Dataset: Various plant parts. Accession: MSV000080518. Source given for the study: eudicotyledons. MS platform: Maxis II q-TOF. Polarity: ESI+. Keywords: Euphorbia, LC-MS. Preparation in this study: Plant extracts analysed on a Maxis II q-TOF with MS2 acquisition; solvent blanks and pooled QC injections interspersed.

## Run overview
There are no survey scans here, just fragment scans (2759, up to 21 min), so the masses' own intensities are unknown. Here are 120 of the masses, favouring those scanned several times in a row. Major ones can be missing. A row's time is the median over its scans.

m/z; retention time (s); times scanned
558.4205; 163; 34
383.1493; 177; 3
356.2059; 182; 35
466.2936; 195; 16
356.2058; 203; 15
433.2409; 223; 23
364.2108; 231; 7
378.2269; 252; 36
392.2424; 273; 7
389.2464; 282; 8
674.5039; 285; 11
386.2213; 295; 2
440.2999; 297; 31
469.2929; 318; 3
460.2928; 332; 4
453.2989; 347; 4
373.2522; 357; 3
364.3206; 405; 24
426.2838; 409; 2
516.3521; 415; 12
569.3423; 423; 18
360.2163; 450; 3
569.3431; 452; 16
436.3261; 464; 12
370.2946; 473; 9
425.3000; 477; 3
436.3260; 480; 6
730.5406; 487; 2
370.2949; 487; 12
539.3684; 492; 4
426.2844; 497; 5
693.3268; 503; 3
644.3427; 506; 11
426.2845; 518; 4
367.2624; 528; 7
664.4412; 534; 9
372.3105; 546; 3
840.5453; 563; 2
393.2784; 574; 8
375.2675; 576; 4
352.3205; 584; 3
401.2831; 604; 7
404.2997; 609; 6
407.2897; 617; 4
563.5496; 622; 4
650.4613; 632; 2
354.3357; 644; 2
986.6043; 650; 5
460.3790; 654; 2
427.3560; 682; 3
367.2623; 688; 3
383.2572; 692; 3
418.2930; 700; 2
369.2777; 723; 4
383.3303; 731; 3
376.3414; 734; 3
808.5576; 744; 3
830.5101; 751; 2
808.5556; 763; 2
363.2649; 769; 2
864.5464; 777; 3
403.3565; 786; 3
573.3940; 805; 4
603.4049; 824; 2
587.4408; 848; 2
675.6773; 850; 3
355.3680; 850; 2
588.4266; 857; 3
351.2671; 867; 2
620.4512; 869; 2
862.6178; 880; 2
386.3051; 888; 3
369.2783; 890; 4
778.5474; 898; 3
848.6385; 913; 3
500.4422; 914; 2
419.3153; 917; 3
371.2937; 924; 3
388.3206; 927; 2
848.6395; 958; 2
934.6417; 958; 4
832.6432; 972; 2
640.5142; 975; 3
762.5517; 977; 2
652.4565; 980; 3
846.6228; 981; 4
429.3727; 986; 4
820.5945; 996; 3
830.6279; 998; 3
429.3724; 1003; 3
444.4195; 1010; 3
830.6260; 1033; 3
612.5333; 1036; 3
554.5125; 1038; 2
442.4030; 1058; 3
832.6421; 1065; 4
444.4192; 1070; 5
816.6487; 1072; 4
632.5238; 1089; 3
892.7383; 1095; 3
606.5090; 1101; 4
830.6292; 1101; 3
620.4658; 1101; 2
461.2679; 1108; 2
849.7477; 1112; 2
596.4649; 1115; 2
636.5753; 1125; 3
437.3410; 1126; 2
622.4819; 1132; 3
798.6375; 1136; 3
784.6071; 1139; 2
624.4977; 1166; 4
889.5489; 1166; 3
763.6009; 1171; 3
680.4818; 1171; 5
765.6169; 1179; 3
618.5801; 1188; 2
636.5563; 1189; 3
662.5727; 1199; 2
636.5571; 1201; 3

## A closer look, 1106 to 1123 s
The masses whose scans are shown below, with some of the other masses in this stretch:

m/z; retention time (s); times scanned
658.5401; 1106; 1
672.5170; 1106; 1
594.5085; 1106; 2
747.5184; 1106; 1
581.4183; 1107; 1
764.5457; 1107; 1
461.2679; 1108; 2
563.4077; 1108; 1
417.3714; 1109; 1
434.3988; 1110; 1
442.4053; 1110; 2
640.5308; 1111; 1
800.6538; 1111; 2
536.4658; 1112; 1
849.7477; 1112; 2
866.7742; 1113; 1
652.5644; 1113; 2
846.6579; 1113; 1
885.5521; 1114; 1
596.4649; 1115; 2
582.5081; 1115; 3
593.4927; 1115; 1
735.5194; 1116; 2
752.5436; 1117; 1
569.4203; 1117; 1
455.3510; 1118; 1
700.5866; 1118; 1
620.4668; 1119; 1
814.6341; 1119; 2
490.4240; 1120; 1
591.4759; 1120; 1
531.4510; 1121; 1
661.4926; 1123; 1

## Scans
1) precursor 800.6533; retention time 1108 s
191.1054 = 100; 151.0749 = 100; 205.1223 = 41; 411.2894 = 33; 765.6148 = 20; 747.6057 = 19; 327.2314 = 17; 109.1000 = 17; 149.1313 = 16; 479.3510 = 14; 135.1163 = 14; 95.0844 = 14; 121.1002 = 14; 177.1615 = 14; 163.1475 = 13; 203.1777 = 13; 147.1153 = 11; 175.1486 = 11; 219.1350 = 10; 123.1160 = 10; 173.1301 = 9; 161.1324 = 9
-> Peaks explained: 191.1054 C12H15O2+, 151.0749 C9H11O2+. C53H86NO4+; most likely C53H82O4 as [M+NH4]+. No structure assigned. (p = 0.80)

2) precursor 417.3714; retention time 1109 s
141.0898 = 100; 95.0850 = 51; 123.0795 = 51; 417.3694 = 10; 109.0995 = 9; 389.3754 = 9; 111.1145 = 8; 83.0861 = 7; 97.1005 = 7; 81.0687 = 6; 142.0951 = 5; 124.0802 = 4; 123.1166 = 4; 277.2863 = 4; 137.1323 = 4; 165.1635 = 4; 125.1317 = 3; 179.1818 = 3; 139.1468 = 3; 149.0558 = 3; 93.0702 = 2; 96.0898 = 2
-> Assigned product ions: 141.0898 C8H13O2+, 123.0795 C8H11O+, 95.0850 C7H11+. Ion formula probably C28H49O2+. (p = 0.83)

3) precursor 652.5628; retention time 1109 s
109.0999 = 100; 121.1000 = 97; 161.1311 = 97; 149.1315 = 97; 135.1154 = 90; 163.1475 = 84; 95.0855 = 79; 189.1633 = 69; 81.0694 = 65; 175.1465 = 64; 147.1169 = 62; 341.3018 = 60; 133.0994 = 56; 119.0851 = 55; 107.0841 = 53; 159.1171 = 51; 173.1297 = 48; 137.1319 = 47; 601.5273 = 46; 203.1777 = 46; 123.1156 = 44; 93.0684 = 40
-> By mass alone: 163.1475 C12H19+, 137.1319 C10H17+, 119.0851 C9H11+, 95.0855 C7H11+, 81.0694 C6H9+.

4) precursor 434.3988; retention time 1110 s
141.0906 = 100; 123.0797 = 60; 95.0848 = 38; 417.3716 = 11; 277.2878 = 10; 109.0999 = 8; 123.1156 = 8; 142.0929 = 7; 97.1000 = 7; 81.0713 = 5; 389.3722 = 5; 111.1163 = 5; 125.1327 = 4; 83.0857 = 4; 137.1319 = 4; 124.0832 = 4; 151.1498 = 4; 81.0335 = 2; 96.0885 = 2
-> Peaks explained: 417.3716 C28H49O2+, 277.2878 C20H37+, 141.0906 C8H13O2+, 123.0797 C8H11O+, 109.0999 C8H13+, 95.0848 C7H11+. C28H52NO2+; most likely C28H48O2 as [M+NH4]+. No structure assigned. (p = 0.84)

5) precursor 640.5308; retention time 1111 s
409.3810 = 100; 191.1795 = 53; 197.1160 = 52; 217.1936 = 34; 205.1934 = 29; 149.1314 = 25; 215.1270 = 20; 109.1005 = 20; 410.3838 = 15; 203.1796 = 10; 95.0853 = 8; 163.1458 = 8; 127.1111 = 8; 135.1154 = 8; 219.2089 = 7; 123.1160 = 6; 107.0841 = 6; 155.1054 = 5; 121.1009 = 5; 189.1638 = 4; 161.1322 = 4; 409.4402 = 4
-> Peaks explained: 409.3810 C30H49+, 217.1936 C16H25+, 215.1270 C11H19O4+, 205.1934 C15H25+, 197.1160 C11H17O3+, 191.1795 C14H23+. C41H70NO4+; most likely C41H66O4 as [M+NH4]+. No structure assigned. (p = 0.95)

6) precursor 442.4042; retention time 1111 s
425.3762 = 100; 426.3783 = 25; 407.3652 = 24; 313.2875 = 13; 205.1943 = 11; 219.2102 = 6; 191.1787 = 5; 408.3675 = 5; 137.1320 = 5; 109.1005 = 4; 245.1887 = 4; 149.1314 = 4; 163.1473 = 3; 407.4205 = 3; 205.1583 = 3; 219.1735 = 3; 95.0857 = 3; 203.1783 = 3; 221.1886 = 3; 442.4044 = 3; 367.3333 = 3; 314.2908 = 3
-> C30H52NO+; most likely C30H48O as [M+NH4]+. No structure assigned. A better scan would help confirm this. (p = 0.83)

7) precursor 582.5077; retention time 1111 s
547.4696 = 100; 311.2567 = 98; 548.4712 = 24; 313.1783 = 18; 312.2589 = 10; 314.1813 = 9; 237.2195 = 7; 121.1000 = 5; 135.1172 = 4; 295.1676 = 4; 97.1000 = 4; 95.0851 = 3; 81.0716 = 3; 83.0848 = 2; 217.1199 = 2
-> Assigned product ions: 547.4696 C35H63O4+, 311.2567 C19H35O3+, 237.2195 C16H29O+. [M+NH4]+ of DG 16:1_16:1, C35H64O5 (rule-based lipid annotation).

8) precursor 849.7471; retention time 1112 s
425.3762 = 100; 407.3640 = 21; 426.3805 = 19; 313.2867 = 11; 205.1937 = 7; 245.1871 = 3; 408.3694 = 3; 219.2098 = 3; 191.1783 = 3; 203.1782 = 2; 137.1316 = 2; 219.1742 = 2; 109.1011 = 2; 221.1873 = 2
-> Elutes with scan 6, and the two masses fit one molecule, C30H48O, as [M+NH4]+ there and [2M+H]+ here. That would make the ion C60H97O2+.

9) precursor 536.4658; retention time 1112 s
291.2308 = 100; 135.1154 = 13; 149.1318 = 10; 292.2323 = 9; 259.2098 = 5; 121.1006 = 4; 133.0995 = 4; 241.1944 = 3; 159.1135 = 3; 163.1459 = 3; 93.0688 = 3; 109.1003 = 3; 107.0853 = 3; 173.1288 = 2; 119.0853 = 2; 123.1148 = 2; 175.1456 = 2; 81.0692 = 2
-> C33H62NO4+; most likely C33H58O4 as [M+NH4]+. No structure assigned. (p = 0.97)

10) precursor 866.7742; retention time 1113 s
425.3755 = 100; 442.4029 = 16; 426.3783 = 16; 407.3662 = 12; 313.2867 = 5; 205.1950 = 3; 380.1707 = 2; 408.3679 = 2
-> Appears at about the same time as scan 6, and together they fit one molecule, C30H48O, as [M+NH4]+ there and [2M+NH4]+ here. That would make the ion C60H100NO2+.

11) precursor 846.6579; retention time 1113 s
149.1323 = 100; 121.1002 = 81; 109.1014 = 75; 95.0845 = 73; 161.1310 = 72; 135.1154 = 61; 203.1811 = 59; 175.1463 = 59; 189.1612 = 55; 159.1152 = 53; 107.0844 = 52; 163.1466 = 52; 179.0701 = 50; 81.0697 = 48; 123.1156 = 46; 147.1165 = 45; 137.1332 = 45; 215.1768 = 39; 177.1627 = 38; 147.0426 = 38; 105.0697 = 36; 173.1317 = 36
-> By mass alone: 109.1014 C8H13+, 107.0844 C8H11+, 105.0697 C8H9+, 95.0845 C7H11+, 81.0697 C6H9+.

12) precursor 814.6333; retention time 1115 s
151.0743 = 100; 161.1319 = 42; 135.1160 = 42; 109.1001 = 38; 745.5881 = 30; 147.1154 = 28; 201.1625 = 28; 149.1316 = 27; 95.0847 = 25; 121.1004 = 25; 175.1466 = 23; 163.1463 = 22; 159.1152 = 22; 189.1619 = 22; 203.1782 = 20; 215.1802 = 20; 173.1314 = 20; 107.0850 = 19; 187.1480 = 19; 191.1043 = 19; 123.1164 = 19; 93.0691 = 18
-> By mass alone: 109.1001 C8H13+, 107.0850 C8H11+, 95.0847 C7H11+, 93.0691 C7H9+.

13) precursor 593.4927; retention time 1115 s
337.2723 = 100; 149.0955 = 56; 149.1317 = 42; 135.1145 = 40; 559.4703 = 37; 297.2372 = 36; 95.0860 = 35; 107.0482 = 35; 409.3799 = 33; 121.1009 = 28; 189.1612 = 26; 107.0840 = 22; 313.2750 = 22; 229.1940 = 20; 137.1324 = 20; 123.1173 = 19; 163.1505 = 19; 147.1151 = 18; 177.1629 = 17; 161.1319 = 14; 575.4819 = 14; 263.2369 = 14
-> Assigned product ions: 337.2723 C21H37O3+, 149.0955 C10H13O+. C40H65O3+; most likely C40H64O3 as [M+H]+. No structure assigned. (p = 0.72).
Ranked candidates for C40H64O3 [M+H]+: C=C(C)C1CCC2(COC(=O)C3C(C=C(C)C)C3(C)C)CCC3(C)C(CCC4C5(C)CCC(O)C(C)(C)C5CCC43C)C12, p=0.22; something else, p=0.78

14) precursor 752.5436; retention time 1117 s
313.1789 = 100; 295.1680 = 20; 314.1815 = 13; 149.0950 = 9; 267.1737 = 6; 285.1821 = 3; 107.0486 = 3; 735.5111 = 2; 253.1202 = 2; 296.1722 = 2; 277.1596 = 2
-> Fragments: 313.1789 C20H25O3+, 295.1680 C20H23O2+. Ion formula probably C46H74NO7+. (p = 0.51)

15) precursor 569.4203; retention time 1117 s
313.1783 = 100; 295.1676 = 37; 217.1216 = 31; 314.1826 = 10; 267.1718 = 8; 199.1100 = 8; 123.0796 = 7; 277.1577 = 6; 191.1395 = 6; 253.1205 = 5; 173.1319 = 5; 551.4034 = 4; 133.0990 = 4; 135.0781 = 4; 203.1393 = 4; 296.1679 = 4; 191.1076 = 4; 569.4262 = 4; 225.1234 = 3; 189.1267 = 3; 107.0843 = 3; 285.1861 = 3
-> Fragments: 313.1783 C20H25O3+, 295.1676 C20H23O2+. Ion formula probably C36H57O5+. (p = 0.51)

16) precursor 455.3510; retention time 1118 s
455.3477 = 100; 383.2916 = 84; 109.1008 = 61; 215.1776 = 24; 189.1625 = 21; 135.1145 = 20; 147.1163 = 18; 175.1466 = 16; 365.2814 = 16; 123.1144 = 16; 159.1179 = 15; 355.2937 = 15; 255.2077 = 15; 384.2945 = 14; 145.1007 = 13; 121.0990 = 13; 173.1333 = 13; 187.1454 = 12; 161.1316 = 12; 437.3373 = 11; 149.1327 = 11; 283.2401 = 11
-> Assigned product ions: 383.2916 C26H39O2+, 365.2814 C26H37O+, 215.1776 C16H23+, 189.1625 C14H21+, 145.1007 C11H13+, 109.1008 C8H13+. Ion formula C30H47O3+; adduct and structure open. (p = 1.00)

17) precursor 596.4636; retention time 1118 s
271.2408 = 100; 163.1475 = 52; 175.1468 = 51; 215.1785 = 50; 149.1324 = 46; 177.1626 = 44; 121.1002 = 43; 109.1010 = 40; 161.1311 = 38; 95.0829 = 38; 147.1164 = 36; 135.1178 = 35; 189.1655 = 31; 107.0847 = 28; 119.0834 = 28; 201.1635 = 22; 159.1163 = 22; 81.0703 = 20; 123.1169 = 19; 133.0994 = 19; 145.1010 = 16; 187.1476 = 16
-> Assigned product ions: 271.2408 C20H31+, 163.1475 C12H19+. C38H62NO4+; most likely C38H58O4 as [M+NH4]+. No structure assigned. (p = 0.73)

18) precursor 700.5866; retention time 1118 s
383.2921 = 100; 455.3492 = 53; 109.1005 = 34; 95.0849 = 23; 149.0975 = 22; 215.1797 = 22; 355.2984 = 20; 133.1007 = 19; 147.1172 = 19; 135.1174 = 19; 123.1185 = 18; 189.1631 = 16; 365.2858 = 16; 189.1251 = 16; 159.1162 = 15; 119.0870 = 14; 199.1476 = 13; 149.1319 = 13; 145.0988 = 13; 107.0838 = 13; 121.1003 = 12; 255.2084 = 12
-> Peaks explained: 455.3492 C30H47O3+, 383.2921 C26H39O2+, 355.2984 C25H39O+, 189.1631 C14H21+, 109.1005 C8H13+, 95.0849 C7H11+. C44H78NO5+; most likely C44H74O5 as [M+NH4]+. No structure assigned. (p = 0.76)

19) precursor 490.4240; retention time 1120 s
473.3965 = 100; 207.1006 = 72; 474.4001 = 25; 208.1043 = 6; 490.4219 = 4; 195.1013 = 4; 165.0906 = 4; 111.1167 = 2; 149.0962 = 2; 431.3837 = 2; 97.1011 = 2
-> Peaks explained: 473.3965 C31H53O3+, 207.1006 C12H15O3+. [M+NH4]+ of C31H52O3; probably alpha-TOCHOPHERYL ACETATE, CC(=O)Oc1c(C)c(C)c2c(c1C)CCC(C)(CCCC(C)CCCC(C)CCCC(C)C)O2 or a near isomer. (p = 0.77)

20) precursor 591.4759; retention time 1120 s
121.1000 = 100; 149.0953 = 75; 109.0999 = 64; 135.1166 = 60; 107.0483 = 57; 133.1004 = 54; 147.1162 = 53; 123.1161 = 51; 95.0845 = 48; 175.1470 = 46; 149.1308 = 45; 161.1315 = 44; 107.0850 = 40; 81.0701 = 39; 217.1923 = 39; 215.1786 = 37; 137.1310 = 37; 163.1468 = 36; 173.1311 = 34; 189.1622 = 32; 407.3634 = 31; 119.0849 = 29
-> Ion formula probably C40H63O3+. A better scan would help confirm this. (p = 0.72)

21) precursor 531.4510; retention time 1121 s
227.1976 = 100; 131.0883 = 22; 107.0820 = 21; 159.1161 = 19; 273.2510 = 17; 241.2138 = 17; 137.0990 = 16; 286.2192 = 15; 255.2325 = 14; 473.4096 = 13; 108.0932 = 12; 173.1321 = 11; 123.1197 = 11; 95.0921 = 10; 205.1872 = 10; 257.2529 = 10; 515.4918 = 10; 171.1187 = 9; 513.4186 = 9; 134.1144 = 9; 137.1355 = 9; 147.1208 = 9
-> Ion formula C33H59N2O3+; adduct and structure open. This ion alone may not settle the call. Much of the strong signal is not assigned to this ion.

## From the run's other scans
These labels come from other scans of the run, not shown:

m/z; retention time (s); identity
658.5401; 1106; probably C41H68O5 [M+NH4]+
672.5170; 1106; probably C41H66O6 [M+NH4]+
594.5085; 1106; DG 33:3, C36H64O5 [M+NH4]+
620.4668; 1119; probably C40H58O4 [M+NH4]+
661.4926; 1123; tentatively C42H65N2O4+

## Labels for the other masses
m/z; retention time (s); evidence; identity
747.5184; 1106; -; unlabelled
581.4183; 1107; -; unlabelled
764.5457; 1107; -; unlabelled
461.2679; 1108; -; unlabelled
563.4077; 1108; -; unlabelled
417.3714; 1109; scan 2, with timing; probably [M+H]+ of the molecule that gives 434.3988 (C28H48O2)
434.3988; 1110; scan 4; probably C28H48O2 [M+NH4]+
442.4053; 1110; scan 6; probably C30H48O [M+NH4]+
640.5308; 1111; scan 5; probably C41H66O4 [M+NH4]+
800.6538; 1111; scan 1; probably C53H82O4 [M+NH4]+
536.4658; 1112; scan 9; probably C33H58O4 [M+NH4]+
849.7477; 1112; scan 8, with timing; probably [2M+H]+ of the molecule that gives 442.4053 (C30H48O)
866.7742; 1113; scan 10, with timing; probably [2M+NH4]+ of the molecule that gives 442.4053 (C30H48O)
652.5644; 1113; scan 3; unlabelled
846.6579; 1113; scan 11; unlabelled
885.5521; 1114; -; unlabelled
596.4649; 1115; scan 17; probably C38H58O4 [M+NH4]+
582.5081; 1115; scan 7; DG 16:1_16:1, C35H64O5 [M+NH4]+
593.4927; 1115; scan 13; probably C40H64O3 [M+H]+
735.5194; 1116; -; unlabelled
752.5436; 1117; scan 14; tentatively C46H74NO7+
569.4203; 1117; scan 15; tentatively C36H57O5+
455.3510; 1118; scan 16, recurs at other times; C30H47O3+ (perhaps background, or a peak's tail)
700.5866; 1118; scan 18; probably C44H74O5 [M+NH4]+
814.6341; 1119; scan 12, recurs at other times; unlabelled (perhaps background, or a peak's tail)
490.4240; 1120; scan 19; likely alpha-TOCHOPHERYL ACETATE or an isomer, C31H52O3 [M+NH4]+
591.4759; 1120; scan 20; tentatively C40H63O3+
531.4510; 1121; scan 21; probably C33H59N2O3+ (the spectrum may be mixed)

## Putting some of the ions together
- At 1110 s, 2 masses probably come from one molecule, C28H48O2: 434.3988 [M+NH4]+ and 417.3714 [M+H]+.
- At 1110 s, 3 masses probably come from one molecule, C30H48O: 442.4053 [M+NH4]+, 849.7477 [2M+H]+ and 866.7742 [2M+NH4]+.